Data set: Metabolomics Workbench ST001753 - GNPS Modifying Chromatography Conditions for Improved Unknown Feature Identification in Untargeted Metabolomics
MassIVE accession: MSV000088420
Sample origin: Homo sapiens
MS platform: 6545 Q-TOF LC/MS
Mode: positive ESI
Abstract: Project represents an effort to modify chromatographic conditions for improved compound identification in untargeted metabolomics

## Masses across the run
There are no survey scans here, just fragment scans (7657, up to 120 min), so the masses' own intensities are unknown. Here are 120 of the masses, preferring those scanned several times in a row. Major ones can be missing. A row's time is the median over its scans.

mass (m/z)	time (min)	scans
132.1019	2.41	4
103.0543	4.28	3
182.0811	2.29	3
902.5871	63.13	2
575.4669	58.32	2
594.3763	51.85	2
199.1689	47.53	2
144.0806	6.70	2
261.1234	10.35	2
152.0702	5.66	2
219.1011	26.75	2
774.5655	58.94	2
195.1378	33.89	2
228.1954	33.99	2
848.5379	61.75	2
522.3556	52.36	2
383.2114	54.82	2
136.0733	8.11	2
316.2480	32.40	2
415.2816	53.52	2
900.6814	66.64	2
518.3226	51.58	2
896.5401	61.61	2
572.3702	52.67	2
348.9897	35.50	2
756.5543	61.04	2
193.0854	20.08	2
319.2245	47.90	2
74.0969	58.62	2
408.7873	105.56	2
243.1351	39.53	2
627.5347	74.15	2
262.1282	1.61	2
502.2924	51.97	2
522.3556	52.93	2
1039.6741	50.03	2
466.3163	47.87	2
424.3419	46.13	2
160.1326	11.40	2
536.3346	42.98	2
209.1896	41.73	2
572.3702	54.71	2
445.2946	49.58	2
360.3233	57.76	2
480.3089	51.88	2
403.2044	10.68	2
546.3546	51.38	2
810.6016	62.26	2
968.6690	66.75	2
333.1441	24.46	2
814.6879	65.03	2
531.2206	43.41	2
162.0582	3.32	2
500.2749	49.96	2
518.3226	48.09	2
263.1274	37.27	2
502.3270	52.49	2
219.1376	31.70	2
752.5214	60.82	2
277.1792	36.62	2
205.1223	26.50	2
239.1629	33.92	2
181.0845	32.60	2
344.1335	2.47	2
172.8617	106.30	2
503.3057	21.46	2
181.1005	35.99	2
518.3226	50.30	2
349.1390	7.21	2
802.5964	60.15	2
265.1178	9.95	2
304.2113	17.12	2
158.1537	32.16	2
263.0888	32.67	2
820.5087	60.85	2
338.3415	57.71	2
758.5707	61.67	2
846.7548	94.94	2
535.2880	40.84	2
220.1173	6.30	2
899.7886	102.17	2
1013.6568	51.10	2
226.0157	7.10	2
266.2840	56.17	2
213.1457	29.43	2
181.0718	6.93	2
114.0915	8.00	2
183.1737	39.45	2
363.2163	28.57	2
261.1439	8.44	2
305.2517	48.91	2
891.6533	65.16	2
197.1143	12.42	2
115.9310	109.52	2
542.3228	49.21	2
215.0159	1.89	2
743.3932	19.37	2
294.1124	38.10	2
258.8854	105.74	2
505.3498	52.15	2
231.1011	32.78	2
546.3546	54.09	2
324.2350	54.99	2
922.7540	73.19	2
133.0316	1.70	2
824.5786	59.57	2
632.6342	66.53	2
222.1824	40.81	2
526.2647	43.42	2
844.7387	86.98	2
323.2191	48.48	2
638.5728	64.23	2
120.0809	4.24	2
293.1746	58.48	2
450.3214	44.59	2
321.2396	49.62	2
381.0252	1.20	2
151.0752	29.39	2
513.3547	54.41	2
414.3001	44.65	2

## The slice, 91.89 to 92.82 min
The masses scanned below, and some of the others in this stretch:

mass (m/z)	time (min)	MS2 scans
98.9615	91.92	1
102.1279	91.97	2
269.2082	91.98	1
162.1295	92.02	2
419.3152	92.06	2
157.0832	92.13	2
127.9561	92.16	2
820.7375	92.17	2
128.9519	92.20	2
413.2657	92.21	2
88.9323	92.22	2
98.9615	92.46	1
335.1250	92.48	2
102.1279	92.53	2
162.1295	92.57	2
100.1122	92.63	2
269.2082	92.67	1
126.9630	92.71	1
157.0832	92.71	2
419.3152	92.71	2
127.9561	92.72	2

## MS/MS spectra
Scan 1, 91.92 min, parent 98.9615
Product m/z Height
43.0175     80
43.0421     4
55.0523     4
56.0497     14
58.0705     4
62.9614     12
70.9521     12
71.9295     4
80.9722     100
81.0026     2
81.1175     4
Likely inorganic or metal-containing ion.

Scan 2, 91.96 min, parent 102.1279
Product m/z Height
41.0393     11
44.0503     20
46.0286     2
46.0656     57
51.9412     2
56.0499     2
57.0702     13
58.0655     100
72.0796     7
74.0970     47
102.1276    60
Tentatively Triethylamine, CCN(CC)CC or a related isomer (C6H15N, [M+H]+). Likely class: Organonitrogen compounds.
Peaks:
  102.1276 C6H16N+ (precursor)
  74.0970 C4H12N+ (loss of C2H4)
  72.0796 C4H10N+ (loss of C2H6)
  58.0655 C3H8N+ (loss of C3H8)
  57.0702 C4H9+ (loss of C2H7N)
  46.0656 C2H8N+ (loss of C4H8)
  44.0503 C2H6N+ (loss of C4H10)
  41.0393 C3H5+
Chance of each structure for C6H15N [M+H]+:
  Triethylamine, CCN(CC)CC 0.47
  not listed 0.53

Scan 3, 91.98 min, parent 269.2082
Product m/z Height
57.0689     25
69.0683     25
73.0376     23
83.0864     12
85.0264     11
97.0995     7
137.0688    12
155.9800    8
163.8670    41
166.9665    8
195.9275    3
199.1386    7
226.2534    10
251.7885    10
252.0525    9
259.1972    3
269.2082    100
Ion formula probably C14H30NaO3+.

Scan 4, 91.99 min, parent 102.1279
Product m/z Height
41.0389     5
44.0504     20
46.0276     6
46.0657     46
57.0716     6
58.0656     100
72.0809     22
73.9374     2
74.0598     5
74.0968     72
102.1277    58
Tentatively Triethylamine, CCN(CC)CC or a related isomer (C6H15N, [M+H]+). Likely class: Organonitrogen compounds.
Peaks:
  102.1277 C6H16N+ (precursor)
  74.0968 C4H12N+ (loss of C2H4)
  72.0809 C4H10N+ (loss of C2H6)
  58.0656 C3H8N+ (loss of C3H8)
  46.0657 C2H8N+ (loss of C4H8)
  41.0389 C3H5+
Chance of each structure for C6H15N [M+H]+:
  Triethylamine, CCN(CC)CC 0.47
  not listed 0.53

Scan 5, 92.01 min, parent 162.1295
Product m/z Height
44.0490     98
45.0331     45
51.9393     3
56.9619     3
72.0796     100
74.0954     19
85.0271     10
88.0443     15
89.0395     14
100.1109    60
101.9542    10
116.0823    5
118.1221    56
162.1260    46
Small ions: 100.1109 C6H14N+, 74.0954 C4H12N+, 44.0490 C2H6N+. No formula scored well. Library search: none.

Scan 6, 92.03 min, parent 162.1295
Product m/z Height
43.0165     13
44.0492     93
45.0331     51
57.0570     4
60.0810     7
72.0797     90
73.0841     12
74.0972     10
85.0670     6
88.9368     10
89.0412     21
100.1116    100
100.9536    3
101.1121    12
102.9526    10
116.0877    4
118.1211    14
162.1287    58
Small ions: 100.1116 C6H14N+, 72.0797 C4H10N+, 60.0810 C3H10N+, 44.0492 C2H6N+. No formula scored well. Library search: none.

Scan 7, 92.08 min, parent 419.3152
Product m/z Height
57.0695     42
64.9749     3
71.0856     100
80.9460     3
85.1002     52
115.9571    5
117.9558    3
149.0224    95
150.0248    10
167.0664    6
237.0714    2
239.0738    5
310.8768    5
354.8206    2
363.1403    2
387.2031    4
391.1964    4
Formula candidates: C26H43O4+ 0.85. The first would be C26H42O4 as [M+H]+. Assuming C26H43O4+: peaks explained: 149.0224 C8H5O3+, 85.1002 C6H13+, 71.0856 C5H11+, 57.0695 C4H9+. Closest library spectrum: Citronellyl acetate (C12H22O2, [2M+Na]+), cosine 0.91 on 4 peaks; too weak to name it.

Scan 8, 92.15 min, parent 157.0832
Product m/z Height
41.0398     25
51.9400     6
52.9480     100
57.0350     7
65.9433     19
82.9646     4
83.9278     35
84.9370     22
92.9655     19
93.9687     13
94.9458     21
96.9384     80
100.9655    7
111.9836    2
Likely inorganic or metal-containing ion.

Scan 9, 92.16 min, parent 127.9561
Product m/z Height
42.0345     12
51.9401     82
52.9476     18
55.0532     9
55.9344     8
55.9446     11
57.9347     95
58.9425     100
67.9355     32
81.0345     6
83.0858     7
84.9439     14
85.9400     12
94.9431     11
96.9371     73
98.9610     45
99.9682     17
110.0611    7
Likely inorganic or metal-containing ion.

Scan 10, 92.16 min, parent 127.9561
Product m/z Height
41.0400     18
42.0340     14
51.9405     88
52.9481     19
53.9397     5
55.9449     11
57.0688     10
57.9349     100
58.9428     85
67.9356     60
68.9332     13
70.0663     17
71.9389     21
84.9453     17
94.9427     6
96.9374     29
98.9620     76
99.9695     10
Likely inorganic or metal-containing ion.

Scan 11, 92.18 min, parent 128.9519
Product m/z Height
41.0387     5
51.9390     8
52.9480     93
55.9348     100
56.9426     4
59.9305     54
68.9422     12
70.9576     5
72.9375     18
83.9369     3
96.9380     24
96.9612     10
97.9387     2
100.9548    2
Likely inorganic or metal-containing ion.

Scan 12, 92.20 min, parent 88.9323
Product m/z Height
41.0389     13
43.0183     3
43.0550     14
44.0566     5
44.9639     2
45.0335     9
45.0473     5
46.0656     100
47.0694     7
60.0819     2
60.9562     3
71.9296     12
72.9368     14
Probably not a sample metabolite as such: iron adduct ion, FeHO2+.

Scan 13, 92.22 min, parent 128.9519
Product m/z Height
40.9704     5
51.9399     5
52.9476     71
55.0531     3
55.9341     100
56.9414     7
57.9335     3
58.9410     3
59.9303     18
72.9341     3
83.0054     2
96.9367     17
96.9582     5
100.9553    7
Likely inorganic or metal-containing ion.

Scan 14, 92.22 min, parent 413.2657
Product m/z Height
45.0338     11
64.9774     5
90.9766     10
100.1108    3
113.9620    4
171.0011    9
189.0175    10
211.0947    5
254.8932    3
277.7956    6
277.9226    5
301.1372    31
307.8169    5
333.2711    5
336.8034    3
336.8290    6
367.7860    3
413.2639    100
Composition C24H38NaO4+; not identified further.

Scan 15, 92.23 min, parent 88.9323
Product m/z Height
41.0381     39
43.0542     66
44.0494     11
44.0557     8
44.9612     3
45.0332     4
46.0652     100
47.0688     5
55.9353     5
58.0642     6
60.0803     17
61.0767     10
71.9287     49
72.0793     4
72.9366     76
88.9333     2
Probably not a sample metabolite as such: iron adduct ion, FeHO2+.

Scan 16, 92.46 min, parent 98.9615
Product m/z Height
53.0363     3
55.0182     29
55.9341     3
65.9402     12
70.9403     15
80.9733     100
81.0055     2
Likely inorganic or metal-containing ion. A better scan would help confirm this.

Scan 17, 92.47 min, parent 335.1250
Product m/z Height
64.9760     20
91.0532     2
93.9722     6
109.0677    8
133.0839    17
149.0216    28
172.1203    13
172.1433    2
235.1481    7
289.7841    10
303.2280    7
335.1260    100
Small ions: 91.0532 C7H7+. No formula scored well. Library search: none.

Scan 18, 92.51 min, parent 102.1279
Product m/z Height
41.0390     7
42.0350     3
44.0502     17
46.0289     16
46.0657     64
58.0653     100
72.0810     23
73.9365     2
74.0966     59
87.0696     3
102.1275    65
Tentatively Triethylamine, CCN(CC)CC or a related isomer (C6H15N, [M+H]+). Likely class: Organonitrogen compounds.
Peaks:
  102.1275 C6H16N+ (precursor)
  74.0966 C4H12N+ (loss of C2H4)
  72.0810 C4H10N+ (loss of C2H6)
  58.0653 C3H8N+ (loss of C3H8)
  46.0657 C2H8N+ (loss of C4H8)
  44.0502 C2H6N+ (loss of C4H10)
  41.0390 C3H5+
Chance of each structure for C6H15N [M+H]+:
  Triethylamine, CCN(CC)CC 0.47
  not listed 0.53

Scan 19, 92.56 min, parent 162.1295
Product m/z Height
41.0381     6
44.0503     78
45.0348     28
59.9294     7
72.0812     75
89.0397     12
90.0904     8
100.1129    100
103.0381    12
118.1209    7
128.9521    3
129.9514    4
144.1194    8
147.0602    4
Small ions: 44.0503 C2H6N+. No formula scored well. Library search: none.

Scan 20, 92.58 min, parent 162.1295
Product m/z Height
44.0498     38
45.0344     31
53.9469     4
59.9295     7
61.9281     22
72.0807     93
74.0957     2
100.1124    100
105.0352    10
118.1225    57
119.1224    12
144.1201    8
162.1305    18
Small ions: 100.1124 C6H14N+, 72.0807 C4H10N+, 44.0498 C2H6N+. No formula scored well. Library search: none.

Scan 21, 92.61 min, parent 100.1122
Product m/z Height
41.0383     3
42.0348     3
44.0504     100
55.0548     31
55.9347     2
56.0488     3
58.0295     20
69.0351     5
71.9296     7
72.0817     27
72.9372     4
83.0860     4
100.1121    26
Ion formula probably C6H14N+. The call may need more than this one scan.
Peaks:
  100.1121 C6H14N+ (precursor)
  83.0860 C6H11+ (loss of NH3)
  55.0548 C4H7+ (loss of C2H7N)
  44.0504 C2H6N+ (loss of C4H8)
Chance of each structure for C6H13N [M+H]+:
  CC1CCCCN1 0.09
  Cyclohexylamine, NC1CCCCC1 0.05
  not listed 0.86

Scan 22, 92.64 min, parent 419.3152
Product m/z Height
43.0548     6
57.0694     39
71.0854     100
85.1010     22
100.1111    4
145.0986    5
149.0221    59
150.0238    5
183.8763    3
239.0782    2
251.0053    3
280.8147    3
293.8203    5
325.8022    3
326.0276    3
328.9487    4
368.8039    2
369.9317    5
Ion formula probably C26H43O4+. The call may need more than this one scan.
Peaks:
  149.0221 C8H5O3+
  85.1010 C6H13+
  71.0854 C5H11+
  57.0694 C4H9+
  43.0548 C3H7+

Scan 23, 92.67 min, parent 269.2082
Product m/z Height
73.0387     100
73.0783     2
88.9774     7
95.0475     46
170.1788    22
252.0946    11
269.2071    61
No formula scored well. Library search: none.

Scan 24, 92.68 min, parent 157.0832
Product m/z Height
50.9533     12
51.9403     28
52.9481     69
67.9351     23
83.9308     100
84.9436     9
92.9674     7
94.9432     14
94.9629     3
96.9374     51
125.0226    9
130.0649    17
Likely inorganic or metal-containing ion.

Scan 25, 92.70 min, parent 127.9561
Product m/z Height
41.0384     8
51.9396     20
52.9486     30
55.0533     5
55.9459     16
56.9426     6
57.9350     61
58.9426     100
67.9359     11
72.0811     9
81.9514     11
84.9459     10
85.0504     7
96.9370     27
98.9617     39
Likely inorganic or metal-containing ion.

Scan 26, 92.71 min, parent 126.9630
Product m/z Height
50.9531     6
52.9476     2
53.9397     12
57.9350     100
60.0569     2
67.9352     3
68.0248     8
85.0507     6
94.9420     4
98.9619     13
Likely inorganic or metal-containing ion.

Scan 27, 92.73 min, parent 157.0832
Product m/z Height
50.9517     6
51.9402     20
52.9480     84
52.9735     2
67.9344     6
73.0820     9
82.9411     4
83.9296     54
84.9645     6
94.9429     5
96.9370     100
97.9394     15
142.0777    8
Likely inorganic or metal-containing ion.

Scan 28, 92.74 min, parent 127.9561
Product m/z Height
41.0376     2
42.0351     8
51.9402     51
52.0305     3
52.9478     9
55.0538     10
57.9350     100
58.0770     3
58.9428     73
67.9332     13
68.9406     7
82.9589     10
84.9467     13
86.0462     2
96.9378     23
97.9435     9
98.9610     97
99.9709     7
Likely inorganic or metal-containing ion.

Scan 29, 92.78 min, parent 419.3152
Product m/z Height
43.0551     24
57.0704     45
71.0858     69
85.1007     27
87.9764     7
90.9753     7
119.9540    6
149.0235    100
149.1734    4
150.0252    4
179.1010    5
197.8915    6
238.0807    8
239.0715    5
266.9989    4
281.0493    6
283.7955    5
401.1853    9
Ion formula probably C26H43O4+. The call may need more than this one scan.
Peaks:
  149.0235 C8H5O3+
  85.1007 C6H13+
  71.0858 C5H11+
  57.0704 C4H9+

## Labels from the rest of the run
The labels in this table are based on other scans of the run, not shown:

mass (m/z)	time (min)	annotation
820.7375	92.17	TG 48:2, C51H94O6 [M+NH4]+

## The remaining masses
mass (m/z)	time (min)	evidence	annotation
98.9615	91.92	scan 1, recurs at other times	probably an inorganic or metal-containing ion (perhaps background, or a peak's tail)
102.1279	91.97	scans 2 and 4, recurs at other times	tentatively Triethylamine or an isomer, C6H15N [M+H]+, usually a lab contaminant (perhaps background, or a peak's tail)
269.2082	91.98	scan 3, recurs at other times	tentatively C14H30NaO3+ (perhaps background, or a peak's tail)
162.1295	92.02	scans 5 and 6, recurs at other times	unlabelled (perhaps background, or a peak's tail)
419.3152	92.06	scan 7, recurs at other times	unlabelled (perhaps background, or a peak's tail)
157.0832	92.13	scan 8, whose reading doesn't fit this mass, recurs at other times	unlabelled (perhaps background, or a peak's tail)
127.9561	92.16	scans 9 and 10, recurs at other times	probably an inorganic or metal-containing ion (perhaps background, or a peak's tail)
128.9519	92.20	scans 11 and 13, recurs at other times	probably an inorganic or metal-containing ion (perhaps background, or a peak's tail)
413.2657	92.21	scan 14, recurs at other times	probably C24H38NaO4+ (perhaps background, or a peak's tail)
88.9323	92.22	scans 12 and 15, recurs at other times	probably an iron adduct ion (perhaps background, or a peak's tail)
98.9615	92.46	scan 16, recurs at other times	probably an inorganic or metal-containing ion (perhaps background, or a peak's tail)
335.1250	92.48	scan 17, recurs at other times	unlabelled (perhaps background, or a peak's tail)
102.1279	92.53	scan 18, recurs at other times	tentatively Triethylamine or an isomer, C6H15N [M+H]+, usually a lab contaminant (perhaps background, or a peak's tail)
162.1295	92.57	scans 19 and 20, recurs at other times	unlabelled (perhaps background, or a peak's tail)
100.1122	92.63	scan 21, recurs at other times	tentatively C6H14N+ (perhaps background, or a peak's tail)
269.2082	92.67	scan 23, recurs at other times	unlabelled (perhaps background, or a peak's tail)
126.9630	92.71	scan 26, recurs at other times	probably an inorganic or metal-containing ion (perhaps background, or a peak's tail)
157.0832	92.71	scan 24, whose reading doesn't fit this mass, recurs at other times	unlabelled (perhaps background, or a peak's tail)
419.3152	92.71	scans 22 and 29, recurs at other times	tentatively C26H43O4+ (perhaps background, or a peak's tail)
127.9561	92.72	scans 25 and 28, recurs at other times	probably an inorganic or metal-containing ion (perhaps background, or a peak's tail)